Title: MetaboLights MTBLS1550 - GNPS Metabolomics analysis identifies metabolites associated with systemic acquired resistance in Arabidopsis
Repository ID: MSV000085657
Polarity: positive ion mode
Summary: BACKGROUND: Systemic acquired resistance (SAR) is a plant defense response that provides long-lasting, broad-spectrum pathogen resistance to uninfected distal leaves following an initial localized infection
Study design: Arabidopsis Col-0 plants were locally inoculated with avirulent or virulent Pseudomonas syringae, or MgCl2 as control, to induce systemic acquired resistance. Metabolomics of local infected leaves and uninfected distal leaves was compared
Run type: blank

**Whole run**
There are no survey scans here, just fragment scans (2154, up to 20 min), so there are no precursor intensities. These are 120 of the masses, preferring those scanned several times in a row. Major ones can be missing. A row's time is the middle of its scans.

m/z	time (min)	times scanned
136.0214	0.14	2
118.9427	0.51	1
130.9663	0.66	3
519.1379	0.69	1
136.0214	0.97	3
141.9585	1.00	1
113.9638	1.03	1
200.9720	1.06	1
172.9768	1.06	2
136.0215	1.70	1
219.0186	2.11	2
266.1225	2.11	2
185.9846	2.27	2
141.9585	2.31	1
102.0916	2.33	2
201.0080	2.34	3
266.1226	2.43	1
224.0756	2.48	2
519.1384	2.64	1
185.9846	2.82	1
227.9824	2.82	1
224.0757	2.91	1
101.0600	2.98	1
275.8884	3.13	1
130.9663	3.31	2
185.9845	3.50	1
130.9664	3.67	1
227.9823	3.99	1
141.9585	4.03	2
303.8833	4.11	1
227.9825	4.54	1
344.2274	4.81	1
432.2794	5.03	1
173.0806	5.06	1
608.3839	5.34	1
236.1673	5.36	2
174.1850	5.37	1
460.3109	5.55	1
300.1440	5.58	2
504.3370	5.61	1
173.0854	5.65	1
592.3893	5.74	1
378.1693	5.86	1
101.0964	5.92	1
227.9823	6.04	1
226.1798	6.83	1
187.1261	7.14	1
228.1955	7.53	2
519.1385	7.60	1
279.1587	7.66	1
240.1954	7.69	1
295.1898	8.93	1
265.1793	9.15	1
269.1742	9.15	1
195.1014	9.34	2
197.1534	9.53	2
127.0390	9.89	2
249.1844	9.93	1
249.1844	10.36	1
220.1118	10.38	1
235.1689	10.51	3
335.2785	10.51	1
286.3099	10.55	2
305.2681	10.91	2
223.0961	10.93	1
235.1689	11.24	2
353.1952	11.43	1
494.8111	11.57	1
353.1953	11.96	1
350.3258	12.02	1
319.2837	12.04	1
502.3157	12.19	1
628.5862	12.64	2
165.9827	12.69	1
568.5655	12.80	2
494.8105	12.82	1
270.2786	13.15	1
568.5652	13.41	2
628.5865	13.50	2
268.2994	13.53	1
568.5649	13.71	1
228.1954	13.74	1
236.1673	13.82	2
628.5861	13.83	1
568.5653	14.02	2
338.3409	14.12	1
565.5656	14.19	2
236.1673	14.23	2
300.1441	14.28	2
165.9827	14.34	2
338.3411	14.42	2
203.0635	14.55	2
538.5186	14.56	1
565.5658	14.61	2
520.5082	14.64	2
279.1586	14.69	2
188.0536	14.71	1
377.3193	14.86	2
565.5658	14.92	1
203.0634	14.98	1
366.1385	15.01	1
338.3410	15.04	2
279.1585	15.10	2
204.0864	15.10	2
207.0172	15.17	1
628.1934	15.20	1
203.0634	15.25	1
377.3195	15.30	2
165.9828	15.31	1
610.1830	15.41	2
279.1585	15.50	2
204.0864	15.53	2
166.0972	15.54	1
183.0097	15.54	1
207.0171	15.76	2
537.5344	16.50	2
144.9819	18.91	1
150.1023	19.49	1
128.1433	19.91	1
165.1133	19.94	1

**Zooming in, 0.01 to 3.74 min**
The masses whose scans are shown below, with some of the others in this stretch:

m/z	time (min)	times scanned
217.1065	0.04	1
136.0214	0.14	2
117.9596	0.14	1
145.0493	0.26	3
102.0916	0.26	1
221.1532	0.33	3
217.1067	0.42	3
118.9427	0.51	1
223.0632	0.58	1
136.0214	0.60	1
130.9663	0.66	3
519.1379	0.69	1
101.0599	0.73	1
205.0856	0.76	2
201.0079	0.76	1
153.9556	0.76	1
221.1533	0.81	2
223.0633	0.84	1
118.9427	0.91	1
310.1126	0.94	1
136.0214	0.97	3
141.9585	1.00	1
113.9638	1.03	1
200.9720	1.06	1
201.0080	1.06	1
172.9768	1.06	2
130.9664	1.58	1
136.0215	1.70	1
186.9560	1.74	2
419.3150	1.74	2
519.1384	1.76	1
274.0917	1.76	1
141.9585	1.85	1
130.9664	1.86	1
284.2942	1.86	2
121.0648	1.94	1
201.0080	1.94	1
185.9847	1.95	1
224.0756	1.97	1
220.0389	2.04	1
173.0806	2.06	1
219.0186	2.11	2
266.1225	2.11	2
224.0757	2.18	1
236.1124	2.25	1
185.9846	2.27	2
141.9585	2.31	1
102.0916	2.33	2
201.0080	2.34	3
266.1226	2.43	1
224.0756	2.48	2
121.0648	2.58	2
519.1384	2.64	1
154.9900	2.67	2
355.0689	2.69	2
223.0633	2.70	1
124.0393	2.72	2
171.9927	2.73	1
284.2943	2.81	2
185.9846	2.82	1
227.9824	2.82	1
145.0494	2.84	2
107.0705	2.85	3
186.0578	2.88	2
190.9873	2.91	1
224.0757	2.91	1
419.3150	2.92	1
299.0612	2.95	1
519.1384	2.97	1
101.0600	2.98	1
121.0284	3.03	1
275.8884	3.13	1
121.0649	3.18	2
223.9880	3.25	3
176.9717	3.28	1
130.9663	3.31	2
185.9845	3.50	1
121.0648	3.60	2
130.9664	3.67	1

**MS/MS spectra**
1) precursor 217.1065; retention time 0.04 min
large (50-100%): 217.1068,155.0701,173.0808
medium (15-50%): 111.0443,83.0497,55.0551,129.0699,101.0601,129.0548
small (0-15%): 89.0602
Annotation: Composition C10H17O5+; not identified further. Estimated probability 0.99.
Peak formulas, by exact mass: 217.1068 C10H17O5+ precursor; 173.0808 C8H13O4+ loss of C2H4O; 155.0701 C8H11O3+ loss of C2H6O2; 129.0548 C6H9O3+ loss of C4H8O2; 111.0443 C6H7O2+; 101.0601 C5H9O2+; 89.0602 C4H9O2+; 83.0497 C5H7O+; 55.0551 C4H7+

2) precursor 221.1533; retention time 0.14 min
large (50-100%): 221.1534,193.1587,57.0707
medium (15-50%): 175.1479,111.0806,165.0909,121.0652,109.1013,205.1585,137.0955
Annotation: Composition C14H21O2+; not identified further. Estimated probability 1.00.
Peak formulas, by exact mass: 221.1534 C14H21O2+ precursor; 193.1587 C13H21O+ loss of CO; 175.1479 C13H19+ loss of CH2O2; 165.0909 C10H13O2+ loss of C4H8; 137.0955 C9H13O+ loss of C5H8O; 121.0652 C8H9O+; 111.0806 C7H11O+; 109.1013 C8H13+; 57.0707 C4H9+

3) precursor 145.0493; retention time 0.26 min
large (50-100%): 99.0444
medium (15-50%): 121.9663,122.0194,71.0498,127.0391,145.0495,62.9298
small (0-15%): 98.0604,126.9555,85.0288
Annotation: Composition C6H9O4+; not identified further. May be an in-source fragment. Estimated probability 0.99.
Peak formulas, by exact mass: 145.0495 C6H9O4+ precursor; 127.0391 C6H7O3+ loss of H2O; 99.0444 C5H7O2+ loss of CH2O2; 85.0288 C4H5O2+ loss of C2H4O2; 71.0498 C4H7O+ loss of C2H2O3

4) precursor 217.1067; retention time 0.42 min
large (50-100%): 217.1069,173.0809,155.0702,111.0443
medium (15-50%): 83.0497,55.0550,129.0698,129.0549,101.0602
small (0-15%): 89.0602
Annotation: Composition C10H17O5+; not identified further. Estimated probability 0.99.
Peak formulas, by exact mass: 217.1069 C10H17O5+ precursor; 173.0809 C8H13O4+ loss of C2H4O; 155.0702 C8H11O3+ loss of C2H6O2; 129.0549 C6H9O3+ loss of C4H8O2; 111.0443 C6H7O2+; 101.0602 C5H9O2+; 89.0602 C4H9O2+; 83.0497 C5H7O+; 55.0550 C4H7+

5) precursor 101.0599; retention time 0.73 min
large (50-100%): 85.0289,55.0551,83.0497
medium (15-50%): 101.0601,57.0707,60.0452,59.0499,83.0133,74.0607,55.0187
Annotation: Composition C5H9O2+; not identified further. Estimated probability 0.91.
Peak formulas, by exact mass: 101.0601 C5H9O2+ precursor; 85.0289 C4H5O2+ loss of CH4; 83.0497 C5H7O+ loss of H2O; 59.0499 C3H7O+ loss of C2H2O; 57.0707 C4H9+ loss of CO2; 55.0551 C4H7+ loss of CH2O2; 55.0187 C3H3O+ loss of C2H6O
Ranked candidates for C5H8O2 [M+H]+: 2(3H)-Furanone, dihydro-3-methyl-, (R)-, CC1CCOC1=O, p=0.16; Gamma-Valerolactone, CC1CCC(=O)O1, p=0.11; CCC(=O)C(C)=O, p=0.08; Acetylacetone, CC(=O)CC(C)=O, p=0.07; 5-valerolactone, O=C1CCCCO1, p=0.06; something else, p=0.52

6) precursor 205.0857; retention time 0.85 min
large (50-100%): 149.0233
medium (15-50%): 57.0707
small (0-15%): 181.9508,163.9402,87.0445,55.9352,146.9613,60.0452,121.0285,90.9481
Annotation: Composition C12H13O3+; not identified further. Estimated probability 0.99.
Peak formulas, by exact mass: 149.0233 C8H5O3+ loss of C4H8; 121.0285 C7H5O2+ loss of C5H8O; 87.0445 C4H7O2+; 57.0707 C4H9+
Ranked candidates for C12H14O4 [M+H-H2O]+: Monobutyl phthalate, CCCCOC(=O)c1ccccc1C(=O)O, p=0.10; something else, p=0.90

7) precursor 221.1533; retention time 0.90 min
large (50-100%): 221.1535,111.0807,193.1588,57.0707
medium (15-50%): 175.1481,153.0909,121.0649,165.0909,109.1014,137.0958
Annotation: Composition C14H21O2+; not identified further. Estimated probability 1.00.
Peak formulas, by exact mass: 221.1535 C14H21O2+ precursor; 193.1588 C13H21O+ loss of CO; 175.1481 C13H19+ loss of CH2O2; 165.0909 C10H13O2+ loss of C4H8; 153.0909 C9H13O2+ loss of C5H8; 137.0958 C9H13O+ loss of C5H8O; 121.0649 C8H9O+; 111.0807 C7H11O+; 109.1014 C8H13+; 57.0707 C4H9+

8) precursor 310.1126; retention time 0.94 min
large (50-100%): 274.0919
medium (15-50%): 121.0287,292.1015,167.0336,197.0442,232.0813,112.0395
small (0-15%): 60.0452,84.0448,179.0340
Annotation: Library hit: N-acetylneuraminate; C11H19NO9; [M+H]+; CC(=O)NC1C(O)CC(O)(C(=O)O)OC1C(O)C(O)CO. Alternative with the same formula: Aceneuramic acid (CC(=O)NC(C(O)CC(=O)C(=O)O)C(O)C(O)C(O)CO). Belongs to Organic oxygen compounds / Organooxygen compounds.
Peak formulas, by exact mass: 274.0919 C11H16NO7+ loss of 2 H2O; 232.0813 C9H14NO6+ loss of C2H6O3; 197.0442 C9H9O5+; 179.0340 C9H7O4+; 167.0336 C8H7O4+; 121.0287 C7H5O2+; 112.0395 C5H6NO2+; 84.0448 C4H6NO+; 60.0452 C2H6NO+

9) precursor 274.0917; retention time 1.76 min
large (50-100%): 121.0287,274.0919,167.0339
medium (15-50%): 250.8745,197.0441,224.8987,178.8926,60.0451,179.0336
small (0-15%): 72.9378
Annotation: Composition C11H16NO7+; not identified further. Estimated probability 1.00.
Peak formulas, by exact mass: 274.0919 C11H16NO7+ precursor; 197.0441 C9H9O5+ loss of C2H7NO2; 179.0336 C9H7O4+; 167.0339 C8H7O4+; 121.0287 C7H5O2+; 60.0451 C2H6NO+
Ranked candidates: 5-N-Acetyl-2-deoxy-2,3-didehydro-neuraminic acid, CC(=O)NC1C(O)C=C(C(=O)O)OC1C(O)C(O)CO as [M+H-H2O]+, p=0.27; N-acetylneuraminate, CC(=O)NC1C(O)CC(O)(C(=O)O)OC1C(O)C(O)CO as [M+H-2H2O]+, p=0.26; CC(=O)NC1C2CC(O)(OC1C(O)C(O)CO)C(=O)O2 as [M+H-H2O]+, p=0.07; something else, p=0.40

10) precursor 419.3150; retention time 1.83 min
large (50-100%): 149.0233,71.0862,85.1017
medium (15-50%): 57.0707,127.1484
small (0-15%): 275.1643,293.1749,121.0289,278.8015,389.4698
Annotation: C26H43O4+; most likely C26H42O4 as [M+H]+. No structure assigned. Estimated probability 0.97. Class: Benzene and substituted derivatives.
Peak formulas, by exact mass: 293.1749 C17H25O4+; 275.1643 C17H23O3+; 149.0233 C8H5O3+; 127.1484 C9H19+; 121.0289 C7H5O2+; 85.1017 C6H13+; 71.0862 C5H11+; 57.0707 C4H9+

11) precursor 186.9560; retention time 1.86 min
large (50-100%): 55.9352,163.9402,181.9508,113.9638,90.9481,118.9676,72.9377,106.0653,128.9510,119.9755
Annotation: Reads as inorganic or metal-containing ion. Estimated probability 0.80.

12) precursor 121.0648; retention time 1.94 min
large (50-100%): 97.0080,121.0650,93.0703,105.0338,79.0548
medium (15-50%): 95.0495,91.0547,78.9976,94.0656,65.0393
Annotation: Composition C8H9O+; not identified further. Estimated probability 0.99.
Peak formulas, by exact mass: 121.0650 C8H9O+ precursor; 105.0338 C7H5O+ loss of CH4; 95.0495 C6H7O+ loss of C2H2; 93.0703 C7H9+ loss of CO; 91.0547 C7H7+ loss of CH2O; 79.0548 C6H7+ loss of C2H2O; 65.0393 C5H5+ loss of C3H4O

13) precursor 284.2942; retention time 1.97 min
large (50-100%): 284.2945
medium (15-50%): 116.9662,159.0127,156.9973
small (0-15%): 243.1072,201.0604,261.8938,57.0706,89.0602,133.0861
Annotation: C18H38NO+; most likely C18H37NO as [M+H]+. No structure assigned. Some main peaks are unassigned, so the spectrum may be mixed.

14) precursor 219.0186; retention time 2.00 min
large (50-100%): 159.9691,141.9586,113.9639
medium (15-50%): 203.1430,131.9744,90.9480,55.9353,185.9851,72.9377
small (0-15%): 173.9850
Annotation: Reads as inorganic or metal-containing ion. Estimated probability 0.80.

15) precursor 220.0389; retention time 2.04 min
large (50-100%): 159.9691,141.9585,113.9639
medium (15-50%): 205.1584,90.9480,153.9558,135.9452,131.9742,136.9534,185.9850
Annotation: No formula scored well. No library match.

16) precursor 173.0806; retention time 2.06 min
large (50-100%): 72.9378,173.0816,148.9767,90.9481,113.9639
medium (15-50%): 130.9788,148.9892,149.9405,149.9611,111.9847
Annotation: Best ion formula, uncertain: C8H13O4+. May be an in-source fragment. Some main peaks are unassigned, so the spectrum may be mixed.

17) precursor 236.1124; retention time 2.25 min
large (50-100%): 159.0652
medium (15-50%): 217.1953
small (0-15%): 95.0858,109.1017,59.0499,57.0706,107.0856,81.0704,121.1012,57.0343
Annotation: [M+NH4]+ of C9H14O6; a weak lead is triacetin, CC(=O)OCC(COC(C)=O)OC(C)=O or something close to it. Estimated probability 0.59.
Peak formulas, by exact mass: 159.0652 C7H11O4+ loss of C2H7NO2; 109.1017 C8H13+; 107.0856 C8H11+; 95.0858 C7H11+; 81.0704 C6H9+; 59.0499 C3H7O+; 57.0706 C4H9+
Ranked candidates for C9H14O6 [M+NH4]+: triacetin, CC(=O)OCC(COC(C)=O)OC(C)=O, p=0.45; 1,1-diacetyloxypropan-2-yl acetate, CC(=O)OC(C)C(OC(C)=O)OC(C)=O, p=0.15; [2-acetyloxy-2-(2-oxopropoxy)ethyl] acetate, CC(=O)COC(COC(C)=O)OC(C)=O, p=0.05; something else, p=0.35

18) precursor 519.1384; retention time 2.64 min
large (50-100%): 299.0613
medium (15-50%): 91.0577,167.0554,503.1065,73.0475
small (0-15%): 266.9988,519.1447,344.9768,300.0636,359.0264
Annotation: Reads as siloxane background ion. Estimated probability 0.95.

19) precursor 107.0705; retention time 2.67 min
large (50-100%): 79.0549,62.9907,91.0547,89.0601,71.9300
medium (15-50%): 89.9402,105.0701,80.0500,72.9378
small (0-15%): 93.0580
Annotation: Composition C4H11O3+; not identified further. Some main peaks are unassigned, so the spectrum may be mixed.

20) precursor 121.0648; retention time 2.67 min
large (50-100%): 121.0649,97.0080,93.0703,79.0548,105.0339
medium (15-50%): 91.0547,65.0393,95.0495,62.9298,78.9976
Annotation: Composition C8H9O+; not identified further. Estimated probability 0.99.
Peak formulas, by exact mass: 121.0649 C8H9O+ precursor; 105.0339 C7H5O+ loss of CH4; 95.0495 C6H7O+ loss of C2H2; 93.0703 C7H9+ loss of CO; 91.0547 C7H7+ loss of CH2O; 79.0548 C6H7+ loss of C2H2O; 65.0393 C5H5+ loss of C3H4O

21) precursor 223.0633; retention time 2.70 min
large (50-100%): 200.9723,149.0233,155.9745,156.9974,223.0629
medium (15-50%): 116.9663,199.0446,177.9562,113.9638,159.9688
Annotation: No formula scored well. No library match.

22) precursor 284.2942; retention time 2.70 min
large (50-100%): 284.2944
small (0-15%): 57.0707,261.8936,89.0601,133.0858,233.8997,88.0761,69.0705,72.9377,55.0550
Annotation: C18H38NO+; most likely C18H37NO as [M+H]+. No structure assigned.

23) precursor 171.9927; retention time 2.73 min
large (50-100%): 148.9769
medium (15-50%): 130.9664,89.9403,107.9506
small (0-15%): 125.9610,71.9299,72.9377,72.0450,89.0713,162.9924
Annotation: Reads as inorganic or metal-containing ion. Estimated probability 0.80.

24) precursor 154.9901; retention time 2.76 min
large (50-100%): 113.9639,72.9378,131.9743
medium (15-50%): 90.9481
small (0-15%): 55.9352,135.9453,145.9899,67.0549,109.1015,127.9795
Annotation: Reads as inorganic or metal-containing ion. Estimated probability 0.80.

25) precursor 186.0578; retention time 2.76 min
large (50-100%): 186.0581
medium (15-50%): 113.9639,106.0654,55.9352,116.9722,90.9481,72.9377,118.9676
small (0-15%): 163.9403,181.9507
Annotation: Best ion formula, uncertain: C8H12NO2S+. This spectrum alone may not be enough to confirm it.

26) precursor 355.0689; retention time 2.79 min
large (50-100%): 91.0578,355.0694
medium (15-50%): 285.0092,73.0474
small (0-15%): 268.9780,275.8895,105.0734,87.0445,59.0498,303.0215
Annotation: Reads as siloxane background ion. Estimated probability 0.95.

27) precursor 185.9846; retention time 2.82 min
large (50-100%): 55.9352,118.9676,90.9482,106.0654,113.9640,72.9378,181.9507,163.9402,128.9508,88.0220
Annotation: Reads as inorganic or metal-containing ion. Estimated probability 0.80.

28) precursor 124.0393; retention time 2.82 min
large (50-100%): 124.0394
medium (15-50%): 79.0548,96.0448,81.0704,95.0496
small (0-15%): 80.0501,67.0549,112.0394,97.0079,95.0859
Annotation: Best ion formula, uncertain: C6H6NO2+. This spectrum alone may not be enough to confirm it.

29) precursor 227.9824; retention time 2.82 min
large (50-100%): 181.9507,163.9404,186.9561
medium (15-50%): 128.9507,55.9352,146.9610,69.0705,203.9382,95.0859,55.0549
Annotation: Reads as inorganic or metal-containing ion. Estimated probability 0.65.

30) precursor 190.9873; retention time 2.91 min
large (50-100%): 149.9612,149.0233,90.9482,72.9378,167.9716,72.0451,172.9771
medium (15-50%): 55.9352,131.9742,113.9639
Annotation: Reads as inorganic or metal-containing ion. Estimated probability 0.80.

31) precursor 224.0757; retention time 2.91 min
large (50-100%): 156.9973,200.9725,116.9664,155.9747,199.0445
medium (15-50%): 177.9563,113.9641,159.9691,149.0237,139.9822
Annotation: No formula scored well. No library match.

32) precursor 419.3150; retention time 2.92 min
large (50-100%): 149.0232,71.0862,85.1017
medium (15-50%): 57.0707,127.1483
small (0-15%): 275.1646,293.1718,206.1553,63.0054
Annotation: C26H43O4+; most likely C26H42O4 as [M+H]+. No structure assigned. Estimated probability 0.97. Class: Benzene and substituted derivatives.
Peak formulas, by exact mass: 275.1646 C17H23O3+; 149.0232 C8H5O3+; 127.1483 C9H19+; 85.1017 C6H13+; 71.0862 C5H11+; 57.0707 C4H9+

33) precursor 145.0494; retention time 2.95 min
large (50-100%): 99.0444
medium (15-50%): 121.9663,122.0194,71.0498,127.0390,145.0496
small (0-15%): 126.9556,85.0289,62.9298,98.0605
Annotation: Composition C6H9O4+; not identified further. May be an in-source fragment. Estimated probability 0.99.
Peak formulas, by exact mass: 145.0496 C6H9O4+ precursor; 127.0390 C6H7O3+ loss of H2O; 99.0444 C5H7O2+ loss of CH2O2; 85.0289 C4H5O2+ loss of C2H4O2; 71.0498 C4H7O+ loss of C2H2O3

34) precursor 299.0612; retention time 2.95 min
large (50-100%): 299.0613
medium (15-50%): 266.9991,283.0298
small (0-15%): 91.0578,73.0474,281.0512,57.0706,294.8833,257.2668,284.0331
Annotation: Likely iron adduct ion: FeC9H23O5S+. Estimated probability 0.63.

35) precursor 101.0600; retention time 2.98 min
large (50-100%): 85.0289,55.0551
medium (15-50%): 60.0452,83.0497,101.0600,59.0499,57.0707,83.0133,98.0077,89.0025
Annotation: C5H9O2+; most likely C5H8O2 as [M+H]+. No structure assigned. Estimated probability 0.78.
Peak formulas, by exact mass: 101.0600 C5H9O2+ precursor; 85.0289 C4H5O2+ loss of CH4; 83.0497 C5H7O+ loss of H2O; 59.0499 C3H7O+ loss of C2H2O; 57.0707 C4H9+ loss of CO2; 55.0551 C4H7+ loss of CH2O2
Ranked candidates for C5H8O2 [M+H]+: 5-valerolactone, O=C1CCCCO1, p=0.21; 2(3H)-Furanone, dihydro-3-methyl-, (R)-, CC1CCOC1=O, p=0.09; CC1COC(=O)C1, p=0.05; Gamma-Valerolactone, CC1CCC(=O)O1, p=0.03; Tiglic acid, CC=C(C)C(=O)O, p=0.03; something else, p=0.59

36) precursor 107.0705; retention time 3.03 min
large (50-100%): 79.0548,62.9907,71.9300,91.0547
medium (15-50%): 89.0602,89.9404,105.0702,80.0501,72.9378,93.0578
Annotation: Composition C4H11O3+; not identified further. Some main peaks are unassigned, so the spectrum may be mixed.

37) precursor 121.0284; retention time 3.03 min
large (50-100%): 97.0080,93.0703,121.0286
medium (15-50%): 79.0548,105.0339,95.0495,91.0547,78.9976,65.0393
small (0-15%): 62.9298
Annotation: Best ion formula, uncertain: C7H5O2+.

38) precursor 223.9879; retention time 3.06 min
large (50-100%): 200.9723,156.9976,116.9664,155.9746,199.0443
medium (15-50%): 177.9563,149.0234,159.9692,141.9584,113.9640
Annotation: Reads as inorganic or metal-containing ion. Estimated probability 0.80.

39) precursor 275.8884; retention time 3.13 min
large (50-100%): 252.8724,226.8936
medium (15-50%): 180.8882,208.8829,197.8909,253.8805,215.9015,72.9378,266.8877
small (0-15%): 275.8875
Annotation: Reads as inorganic or metal-containing ion. Estimated probability 0.80.

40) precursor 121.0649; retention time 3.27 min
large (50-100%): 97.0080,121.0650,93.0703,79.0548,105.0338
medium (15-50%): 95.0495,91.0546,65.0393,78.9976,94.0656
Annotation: Composition C8H9O+; not identified further. Estimated probability 0.99.
Peak formulas, by exact mass: 121.0650 C8H9O+ precursor; 105.0338 C7H5O+ loss of CH4; 95.0495 C6H7O+ loss of C2H2; 93.0703 C7H9+ loss of CO; 91.0546 C7H7+ loss of CH2O; 79.0548 C6H7+ loss of C2H2O; 65.0393 C5H5+ loss of C3H4O

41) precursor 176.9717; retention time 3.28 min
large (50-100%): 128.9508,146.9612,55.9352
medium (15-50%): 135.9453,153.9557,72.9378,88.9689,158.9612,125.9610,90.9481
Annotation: Reads as inorganic or metal-containing ion. Estimated probability 0.80.

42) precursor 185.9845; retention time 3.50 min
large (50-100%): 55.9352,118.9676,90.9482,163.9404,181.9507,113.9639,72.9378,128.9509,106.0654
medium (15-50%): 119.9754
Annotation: Reads as inorganic or metal-containing ion. Estimated probability 0.80.

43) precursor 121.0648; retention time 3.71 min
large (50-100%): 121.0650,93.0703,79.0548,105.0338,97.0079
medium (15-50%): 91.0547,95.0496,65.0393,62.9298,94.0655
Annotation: Composition C8H9O+; not identified further. Estimated probability 0.99.
Peak formulas, by exact mass: 121.0650 C8H9O+ precursor; 105.0338 C7H5O+ loss of CH4; 95.0496 C6H7O+ loss of C2H2; 93.0703 C7H9+ loss of CO; 91.0547 C7H7+ loss of CH2O; 79.0548 C6H7+ loss of C2H2O; 65.0393 C5H5+ loss of C3H4O

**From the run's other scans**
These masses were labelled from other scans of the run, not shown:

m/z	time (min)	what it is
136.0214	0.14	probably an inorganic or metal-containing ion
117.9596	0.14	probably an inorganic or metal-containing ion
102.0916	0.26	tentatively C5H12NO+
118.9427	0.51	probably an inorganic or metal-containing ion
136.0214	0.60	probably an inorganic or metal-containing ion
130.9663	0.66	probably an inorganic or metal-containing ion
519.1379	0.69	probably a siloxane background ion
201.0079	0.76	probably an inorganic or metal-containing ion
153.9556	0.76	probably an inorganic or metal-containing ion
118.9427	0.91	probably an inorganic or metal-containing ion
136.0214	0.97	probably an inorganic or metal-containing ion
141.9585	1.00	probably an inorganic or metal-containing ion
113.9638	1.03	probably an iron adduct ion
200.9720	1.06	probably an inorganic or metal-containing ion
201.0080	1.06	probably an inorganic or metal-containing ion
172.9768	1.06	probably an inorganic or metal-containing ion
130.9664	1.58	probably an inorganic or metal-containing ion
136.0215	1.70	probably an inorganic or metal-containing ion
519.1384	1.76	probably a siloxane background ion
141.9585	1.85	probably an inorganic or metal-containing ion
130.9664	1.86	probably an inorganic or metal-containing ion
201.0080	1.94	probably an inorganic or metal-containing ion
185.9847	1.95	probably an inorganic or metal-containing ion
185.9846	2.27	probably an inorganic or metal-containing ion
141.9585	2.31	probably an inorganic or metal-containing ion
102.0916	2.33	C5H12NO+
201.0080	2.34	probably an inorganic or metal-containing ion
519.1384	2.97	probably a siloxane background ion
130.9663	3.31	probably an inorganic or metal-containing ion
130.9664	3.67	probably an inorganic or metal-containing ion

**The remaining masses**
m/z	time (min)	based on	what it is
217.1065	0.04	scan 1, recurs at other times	C10H17O5+ (perhaps background, or a peak's tail)
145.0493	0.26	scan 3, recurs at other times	C6H9O4+ (perhaps background, or a peak's tail)
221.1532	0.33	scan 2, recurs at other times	C14H21O2+ (perhaps background, or a peak's tail)
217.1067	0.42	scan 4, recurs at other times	C10H17O5+ (perhaps background, or a peak's tail)
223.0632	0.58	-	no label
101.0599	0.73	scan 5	C5H9O2+
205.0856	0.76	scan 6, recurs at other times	C12H13O3+ (perhaps background, or a peak's tail)
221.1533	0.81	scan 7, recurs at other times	C14H21O2+ (perhaps background, or a peak's tail)
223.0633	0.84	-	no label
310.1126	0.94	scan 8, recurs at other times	putatively N-acetylneuraminate or an isomer, C11H19NO9 [M+H]+ (perhaps background, or a peak's tail)
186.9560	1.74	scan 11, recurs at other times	probably an inorganic or metal-containing ion (perhaps background, or a peak's tail)
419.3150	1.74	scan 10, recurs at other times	probably C26H42O4 [M+H]+ (perhaps background, or a peak's tail)
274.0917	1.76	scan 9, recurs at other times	C11H16NO7+ (perhaps background, or a peak's tail)
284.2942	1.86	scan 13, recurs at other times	probably C18H37NO [M+H]+ (the spectrum may be mixed) (perhaps background, or a peak's tail)
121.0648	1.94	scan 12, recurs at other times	C8H9O+ (perhaps background, or a peak's tail)
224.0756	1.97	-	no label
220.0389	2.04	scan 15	no label
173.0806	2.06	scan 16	tentatively C8H13O4+ (the spectrum may be mixed)
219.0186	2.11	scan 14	probably an inorganic or metal-containing ion
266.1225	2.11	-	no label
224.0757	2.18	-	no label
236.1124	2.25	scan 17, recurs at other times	tentatively triacetin or an isomer, C9H14O6 [M+NH4]+ (perhaps background, or a peak's tail)
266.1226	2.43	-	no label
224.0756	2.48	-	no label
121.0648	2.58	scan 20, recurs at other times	C8H9O+ (perhaps background, or a peak's tail)
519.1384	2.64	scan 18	probably a siloxane background ion
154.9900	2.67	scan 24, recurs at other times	probably an inorganic or metal-containing ion (perhaps background, or a peak's tail)
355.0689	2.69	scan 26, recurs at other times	probably a siloxane background ion (perhaps background, or a peak's tail)
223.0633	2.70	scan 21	no label
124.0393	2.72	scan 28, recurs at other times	tentatively C6H6NO2+ (perhaps background, or a peak's tail)
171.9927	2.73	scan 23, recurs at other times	probably an inorganic or metal-containing ion (perhaps background, or a peak's tail)
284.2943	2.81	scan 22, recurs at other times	probably C18H37NO [M+H]+ (perhaps background, or a peak's tail)
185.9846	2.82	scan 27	probably an inorganic or metal-containing ion
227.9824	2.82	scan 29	probably an inorganic or metal-containing ion
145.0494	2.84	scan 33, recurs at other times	C6H9O4+ (perhaps background, or a peak's tail)
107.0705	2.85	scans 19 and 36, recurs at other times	probably C4H11O3+ (the spectrum may be mixed) (perhaps background, or a peak's tail)
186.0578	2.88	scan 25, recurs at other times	tentatively C8H12NO2S+ (perhaps background, or a peak's tail)
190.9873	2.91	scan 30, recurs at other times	probably an inorganic or metal-containing ion (perhaps background, or a peak's tail)
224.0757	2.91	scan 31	no label
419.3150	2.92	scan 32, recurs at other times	probably C26H42O4 [M+H]+ (perhaps background, or a peak's tail)
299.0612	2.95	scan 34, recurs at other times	probably an iron adduct ion (perhaps background, or a peak's tail)
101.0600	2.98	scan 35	probably C5H8O2 [M+H]+
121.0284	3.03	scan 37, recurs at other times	tentatively C7H5O2+ (perhaps background, or a peak's tail)
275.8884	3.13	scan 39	probably an inorganic or metal-containing ion
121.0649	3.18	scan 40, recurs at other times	C8H9O+ (perhaps background, or a peak's tail)
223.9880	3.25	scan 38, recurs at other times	probably an inorganic or metal-containing ion (perhaps background, or a peak's tail)
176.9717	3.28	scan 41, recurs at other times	probably an inorganic or metal-containing ion (perhaps background, or a peak's tail)
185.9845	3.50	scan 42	probably an inorganic or metal-containing ion
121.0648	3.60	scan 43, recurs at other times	C8H9O+ (perhaps background, or a peak's tail)